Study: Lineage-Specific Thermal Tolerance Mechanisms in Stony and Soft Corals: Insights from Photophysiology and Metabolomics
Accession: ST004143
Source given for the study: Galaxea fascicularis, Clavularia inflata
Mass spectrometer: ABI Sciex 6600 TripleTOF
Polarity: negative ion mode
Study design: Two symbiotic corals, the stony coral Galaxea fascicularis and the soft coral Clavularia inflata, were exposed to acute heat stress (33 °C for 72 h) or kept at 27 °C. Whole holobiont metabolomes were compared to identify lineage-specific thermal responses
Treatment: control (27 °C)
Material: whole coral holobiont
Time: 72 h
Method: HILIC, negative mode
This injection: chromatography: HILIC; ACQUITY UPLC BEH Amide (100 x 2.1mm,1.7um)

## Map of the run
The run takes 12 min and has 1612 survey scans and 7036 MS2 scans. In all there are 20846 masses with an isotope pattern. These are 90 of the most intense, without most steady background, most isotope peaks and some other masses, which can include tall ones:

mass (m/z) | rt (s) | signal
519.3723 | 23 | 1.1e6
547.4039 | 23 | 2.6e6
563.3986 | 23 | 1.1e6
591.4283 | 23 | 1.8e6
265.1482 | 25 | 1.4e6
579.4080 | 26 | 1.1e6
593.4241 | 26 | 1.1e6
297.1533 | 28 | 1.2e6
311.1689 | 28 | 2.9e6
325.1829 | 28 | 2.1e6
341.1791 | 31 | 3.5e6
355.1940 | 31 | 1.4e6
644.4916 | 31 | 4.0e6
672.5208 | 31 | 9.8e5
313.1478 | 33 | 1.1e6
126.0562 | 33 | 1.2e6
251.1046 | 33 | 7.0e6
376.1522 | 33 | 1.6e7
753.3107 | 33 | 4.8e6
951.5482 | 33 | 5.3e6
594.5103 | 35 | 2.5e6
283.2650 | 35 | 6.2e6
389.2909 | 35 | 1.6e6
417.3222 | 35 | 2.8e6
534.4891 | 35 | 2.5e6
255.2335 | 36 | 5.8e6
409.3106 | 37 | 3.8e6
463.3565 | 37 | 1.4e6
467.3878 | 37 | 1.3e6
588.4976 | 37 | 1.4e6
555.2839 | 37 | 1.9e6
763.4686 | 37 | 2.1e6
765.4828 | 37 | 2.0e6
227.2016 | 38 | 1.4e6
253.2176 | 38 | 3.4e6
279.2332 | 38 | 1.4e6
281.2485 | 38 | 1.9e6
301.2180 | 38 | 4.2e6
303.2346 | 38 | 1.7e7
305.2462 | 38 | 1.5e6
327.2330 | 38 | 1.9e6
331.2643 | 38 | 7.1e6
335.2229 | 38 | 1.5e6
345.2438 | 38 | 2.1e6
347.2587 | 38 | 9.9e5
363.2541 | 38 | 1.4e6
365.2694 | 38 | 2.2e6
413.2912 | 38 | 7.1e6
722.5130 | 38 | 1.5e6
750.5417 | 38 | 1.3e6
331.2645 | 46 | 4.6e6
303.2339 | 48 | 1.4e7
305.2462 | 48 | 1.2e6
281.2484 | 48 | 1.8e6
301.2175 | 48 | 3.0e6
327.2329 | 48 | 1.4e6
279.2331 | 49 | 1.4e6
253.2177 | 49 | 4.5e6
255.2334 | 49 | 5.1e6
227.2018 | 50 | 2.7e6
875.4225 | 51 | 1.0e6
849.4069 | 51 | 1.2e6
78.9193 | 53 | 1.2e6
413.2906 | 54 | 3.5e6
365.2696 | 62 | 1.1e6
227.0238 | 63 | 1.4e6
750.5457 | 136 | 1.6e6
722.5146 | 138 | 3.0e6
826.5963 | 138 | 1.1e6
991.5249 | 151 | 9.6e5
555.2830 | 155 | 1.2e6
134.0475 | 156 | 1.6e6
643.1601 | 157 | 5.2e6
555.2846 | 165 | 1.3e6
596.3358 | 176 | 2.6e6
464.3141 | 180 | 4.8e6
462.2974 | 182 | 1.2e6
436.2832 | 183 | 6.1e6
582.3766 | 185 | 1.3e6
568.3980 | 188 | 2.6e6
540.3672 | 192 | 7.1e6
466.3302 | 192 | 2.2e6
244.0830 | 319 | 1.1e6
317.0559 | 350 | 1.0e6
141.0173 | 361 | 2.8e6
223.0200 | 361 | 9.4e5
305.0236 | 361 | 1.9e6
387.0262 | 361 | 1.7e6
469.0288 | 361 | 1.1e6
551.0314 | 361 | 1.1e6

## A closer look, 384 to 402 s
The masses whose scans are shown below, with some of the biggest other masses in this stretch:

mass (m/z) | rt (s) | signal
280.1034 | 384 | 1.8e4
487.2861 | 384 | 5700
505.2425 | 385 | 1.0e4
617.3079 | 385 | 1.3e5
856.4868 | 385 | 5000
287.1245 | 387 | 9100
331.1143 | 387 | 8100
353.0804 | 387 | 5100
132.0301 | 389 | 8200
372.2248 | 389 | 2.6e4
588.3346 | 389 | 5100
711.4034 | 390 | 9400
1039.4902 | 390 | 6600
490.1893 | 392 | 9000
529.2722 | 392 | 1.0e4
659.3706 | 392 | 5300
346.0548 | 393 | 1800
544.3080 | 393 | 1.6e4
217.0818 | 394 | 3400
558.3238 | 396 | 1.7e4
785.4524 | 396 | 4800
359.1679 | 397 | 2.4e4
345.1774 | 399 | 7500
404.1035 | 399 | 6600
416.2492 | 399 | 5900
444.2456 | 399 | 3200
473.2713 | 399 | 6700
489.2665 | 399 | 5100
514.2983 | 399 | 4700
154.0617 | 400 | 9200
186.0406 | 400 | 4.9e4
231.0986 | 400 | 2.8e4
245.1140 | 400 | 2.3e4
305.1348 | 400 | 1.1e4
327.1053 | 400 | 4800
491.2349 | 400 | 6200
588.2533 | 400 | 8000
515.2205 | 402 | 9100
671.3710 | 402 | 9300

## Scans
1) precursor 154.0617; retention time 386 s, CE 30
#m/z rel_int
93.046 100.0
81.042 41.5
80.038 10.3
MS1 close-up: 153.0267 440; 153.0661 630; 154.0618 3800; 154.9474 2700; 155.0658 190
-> Ion C6H8N3O2-, likely [M-H]- of C6H9N3O2; structure open. This scan alone may not settle the call. Confidence 0.85.
Ranked candidates for C6H9N3O2 [M-H]-:
- histidine, NC(Cc1c[nH]cn1)C(=O)O (0.25)
- 3-Imidazolyl-alanine, NC(Cc1ncc[nH]1)C(=O)O (0.03)
- something else (0.72)
Annotated peaks:
- 80.038 = C4H4N2-•
- 93.046 = C5H5N2- (CH3NO2 lost)

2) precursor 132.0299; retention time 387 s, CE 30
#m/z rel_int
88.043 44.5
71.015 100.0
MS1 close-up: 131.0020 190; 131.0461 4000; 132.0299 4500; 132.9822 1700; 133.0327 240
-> Ion formula C4H6NO4-; adduct and structure open. This scan alone may not settle the call.

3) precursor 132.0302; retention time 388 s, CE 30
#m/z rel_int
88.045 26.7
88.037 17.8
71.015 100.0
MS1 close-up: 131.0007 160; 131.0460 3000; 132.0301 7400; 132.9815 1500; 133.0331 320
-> Ion formula C4H6NO4-; adduct and structure open. This scan alone may not settle the call.

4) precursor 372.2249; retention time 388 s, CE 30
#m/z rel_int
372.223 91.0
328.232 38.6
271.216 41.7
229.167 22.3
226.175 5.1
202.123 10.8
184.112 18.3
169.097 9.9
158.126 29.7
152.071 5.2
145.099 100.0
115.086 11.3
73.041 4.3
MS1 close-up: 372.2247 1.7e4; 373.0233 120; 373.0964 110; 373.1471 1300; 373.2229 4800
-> Ion C16H30N5O5-, likely [M-H]- of C16H31N5O5; structure open. Confidence 0.98. Class: Polypeptides.
Ranked candidates for C16H31N5O5 [M-H]-:
- CC(NC(=O)C(N)C(C)C)C(=O)NCC(=O)NC(CCCCN)C(=O)O (in silico) (0.15)
- something else (0.85)
Annotated peaks:
- 73.041 = C2H5N2O-
- 145.099 = C6H13N2O2-
- 152.071 = C8H10NO2-
- 202.123 = C13H16NO-
- 229.167 = C10H21N4O2-
- 372.223 = precursor

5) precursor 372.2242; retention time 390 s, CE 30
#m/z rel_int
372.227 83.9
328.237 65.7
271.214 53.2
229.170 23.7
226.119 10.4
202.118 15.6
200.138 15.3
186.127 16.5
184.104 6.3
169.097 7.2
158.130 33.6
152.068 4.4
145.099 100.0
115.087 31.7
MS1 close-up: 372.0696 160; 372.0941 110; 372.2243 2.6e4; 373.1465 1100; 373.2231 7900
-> Ion C16H30N5O5-, likely [M-H]- of C16H31N5O5; structure open. Confidence 0.98.
Ranked candidates for C16H31N5O5 [M-H]-:
- CC(NC(=O)C(N)C(C)C)C(=O)NCC(=O)NC(CCCCN)C(=O)O (in silico) (0.15)
- something else (0.85)
Annotated peaks:
- 115.087 = C5H11N2O-
- 145.099 = C6H13N2O2-
- 152.068 = C3H10N3O4-
- 158.130 = C7H16N3O-
- 169.097 = C8H13N2O2-
- 226.119 = C10H16N3O3-
- 271.214 = C13H27N4O2-
- 328.237 = C15H30N5O3- (CO2 lost)
- 372.227 = precursor

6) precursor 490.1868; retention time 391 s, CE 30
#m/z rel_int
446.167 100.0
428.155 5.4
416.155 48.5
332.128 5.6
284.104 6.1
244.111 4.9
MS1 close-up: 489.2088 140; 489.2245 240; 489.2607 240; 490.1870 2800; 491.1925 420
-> No confident formula. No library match.

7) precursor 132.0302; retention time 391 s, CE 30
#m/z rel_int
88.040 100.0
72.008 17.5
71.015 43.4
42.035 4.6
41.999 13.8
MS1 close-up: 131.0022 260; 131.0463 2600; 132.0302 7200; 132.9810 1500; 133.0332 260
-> Ion formula C4H6NO4-; adduct and structure open. Confidence 1.00.
Annotated peaks:
- 41.999 = CNO- (C3H6O3 lost)
- 42.035 = C2H4N- (C2H2O4 lost)
- 71.015 = C3H3O2- (CH3NO2 lost)
- 88.040 = C3H6NO2- (CO2 lost)

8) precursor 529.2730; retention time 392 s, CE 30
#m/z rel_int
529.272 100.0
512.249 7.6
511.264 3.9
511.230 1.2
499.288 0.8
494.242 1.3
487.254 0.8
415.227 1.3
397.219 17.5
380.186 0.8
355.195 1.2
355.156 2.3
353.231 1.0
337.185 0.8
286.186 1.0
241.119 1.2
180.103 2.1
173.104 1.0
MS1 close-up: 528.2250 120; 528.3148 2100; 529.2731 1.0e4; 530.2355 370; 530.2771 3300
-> Mass differences fit H2O to 511.264. Candidate ion formulas, none certain: C29H41N2O5S- 0.45. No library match.

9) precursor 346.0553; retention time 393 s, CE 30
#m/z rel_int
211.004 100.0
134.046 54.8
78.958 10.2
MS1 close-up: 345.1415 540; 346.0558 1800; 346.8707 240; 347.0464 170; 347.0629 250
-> Ion formula C10H13N5O7P-; adduct and structure open. This scan alone may not settle the call. Confidence 0.98.

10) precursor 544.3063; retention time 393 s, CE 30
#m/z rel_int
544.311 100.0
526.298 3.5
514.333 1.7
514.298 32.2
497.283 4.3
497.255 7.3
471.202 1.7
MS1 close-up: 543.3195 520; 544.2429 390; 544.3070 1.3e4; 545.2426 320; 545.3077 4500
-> Mass differences fit H2O to 526.298, CH2O to 514.298. Candidate ion formulas, none certain: C26H46N3O7S- 0.30. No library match.

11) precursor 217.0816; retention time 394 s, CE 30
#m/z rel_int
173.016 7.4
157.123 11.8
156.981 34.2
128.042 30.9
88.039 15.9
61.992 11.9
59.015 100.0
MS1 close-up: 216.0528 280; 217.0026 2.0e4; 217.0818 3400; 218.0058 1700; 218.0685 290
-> Low-mass fragments fit 88.039 C3H6NO2-, 59.015 C2H3O2-. No confident formula. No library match. The spectrum may be mixed.

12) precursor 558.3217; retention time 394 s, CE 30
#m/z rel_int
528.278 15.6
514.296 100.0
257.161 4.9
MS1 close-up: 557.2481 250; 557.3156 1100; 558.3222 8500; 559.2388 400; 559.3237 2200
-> Tentative composition C24H44N7O8-.

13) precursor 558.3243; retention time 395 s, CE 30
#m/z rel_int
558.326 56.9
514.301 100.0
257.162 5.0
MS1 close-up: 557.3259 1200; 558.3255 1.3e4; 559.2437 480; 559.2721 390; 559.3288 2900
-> Tentative composition C24H44N7O8-. Confidence 0.55.
Annotated peaks:
- 257.162 = C11H21N4O3-
- 514.301 = C22H40N7O7- (C2H4O lost)
- 558.326 = precursor

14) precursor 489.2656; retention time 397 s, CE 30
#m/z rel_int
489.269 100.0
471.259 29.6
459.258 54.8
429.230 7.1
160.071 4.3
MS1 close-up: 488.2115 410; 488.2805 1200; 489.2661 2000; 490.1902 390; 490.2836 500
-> Tentative composition C20H37N6O8-. This scan alone may not settle the call. Confidence 0.78.
Annotated peaks:
- 459.258 = C19H35N6O7- (CH2O lost)
- 471.259 = C20H35N6O7- (H2O lost)
- 489.269 = precursor

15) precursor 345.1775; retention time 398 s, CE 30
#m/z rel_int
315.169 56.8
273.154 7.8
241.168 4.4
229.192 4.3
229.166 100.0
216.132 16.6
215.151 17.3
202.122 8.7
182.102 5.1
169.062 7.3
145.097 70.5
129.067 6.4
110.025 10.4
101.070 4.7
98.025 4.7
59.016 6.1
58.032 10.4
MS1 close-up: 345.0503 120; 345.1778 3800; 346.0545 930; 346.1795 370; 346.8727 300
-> Ion C14H25N4O6-, likely [M-H]- of C14H26N4O6; structure open.

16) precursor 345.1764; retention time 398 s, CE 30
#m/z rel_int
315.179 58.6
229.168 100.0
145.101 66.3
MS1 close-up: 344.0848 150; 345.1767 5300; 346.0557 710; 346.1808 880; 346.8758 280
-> Ion formula C14H25N4O6-; adduct and structure open. This scan alone may not settle the call.

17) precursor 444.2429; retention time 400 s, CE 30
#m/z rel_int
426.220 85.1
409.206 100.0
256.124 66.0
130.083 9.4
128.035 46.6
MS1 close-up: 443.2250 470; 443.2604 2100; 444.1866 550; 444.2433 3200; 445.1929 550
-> Mass differences fit H2O + NH3 to 409.206. Low-mass fragments fit 128.035 C5H6NO3-. No confident formula. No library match.

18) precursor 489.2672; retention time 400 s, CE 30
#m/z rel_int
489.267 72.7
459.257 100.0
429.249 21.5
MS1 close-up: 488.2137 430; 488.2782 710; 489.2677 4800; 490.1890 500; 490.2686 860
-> Tentative composition C20H37N6O8-. This scan alone may not settle the call. Confidence 0.78.
Annotated peaks:
- 459.257 = C19H35N6O7- (CH2O lost)
- 489.267 = precursor

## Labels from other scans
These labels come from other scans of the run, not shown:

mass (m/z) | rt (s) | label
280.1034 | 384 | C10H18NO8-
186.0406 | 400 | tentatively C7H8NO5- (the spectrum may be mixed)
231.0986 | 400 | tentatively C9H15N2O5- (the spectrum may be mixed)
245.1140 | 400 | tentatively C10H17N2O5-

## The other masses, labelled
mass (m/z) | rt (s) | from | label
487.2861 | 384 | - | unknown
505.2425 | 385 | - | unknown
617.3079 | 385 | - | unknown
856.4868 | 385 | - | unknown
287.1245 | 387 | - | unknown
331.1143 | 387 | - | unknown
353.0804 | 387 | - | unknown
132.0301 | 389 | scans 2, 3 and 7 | probably C4H6NO4-
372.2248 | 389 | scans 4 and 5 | probably C16H31N5O5 [M-H]-
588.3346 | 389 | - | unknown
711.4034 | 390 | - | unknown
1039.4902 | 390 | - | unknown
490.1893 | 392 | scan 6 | unknown
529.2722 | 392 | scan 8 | unknown
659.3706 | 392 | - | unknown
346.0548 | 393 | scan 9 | probably C10H13N5O7P-
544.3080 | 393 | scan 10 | unknown
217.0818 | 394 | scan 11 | unknown
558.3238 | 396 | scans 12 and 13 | tentatively C24H44N7O8-
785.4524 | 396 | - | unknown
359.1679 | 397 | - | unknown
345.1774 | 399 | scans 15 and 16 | probably C14H26N4O6 [M-H]-
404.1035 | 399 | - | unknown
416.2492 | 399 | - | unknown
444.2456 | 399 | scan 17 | unknown
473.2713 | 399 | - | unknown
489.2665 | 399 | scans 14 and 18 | tentatively C20H37N6O8-
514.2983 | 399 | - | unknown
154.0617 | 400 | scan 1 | probably C6H9N3O2 [M-H]-
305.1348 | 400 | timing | probably [M+CH3COO]- of the molecule that gives 245.1140 (tentatively C10H18N2O5)
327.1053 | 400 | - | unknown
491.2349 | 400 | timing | probably [2M-H]- of the molecule that gives 245.1140 (tentatively C10H18N2O5)
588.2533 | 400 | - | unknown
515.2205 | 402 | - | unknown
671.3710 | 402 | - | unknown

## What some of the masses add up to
- At 400 s, 3 masses probably come from one molecule, C10H18N2O5: 245.1140 [M-H]-, 305.1348 [M+CH3COO]- and 491.2349 [2M-H]-.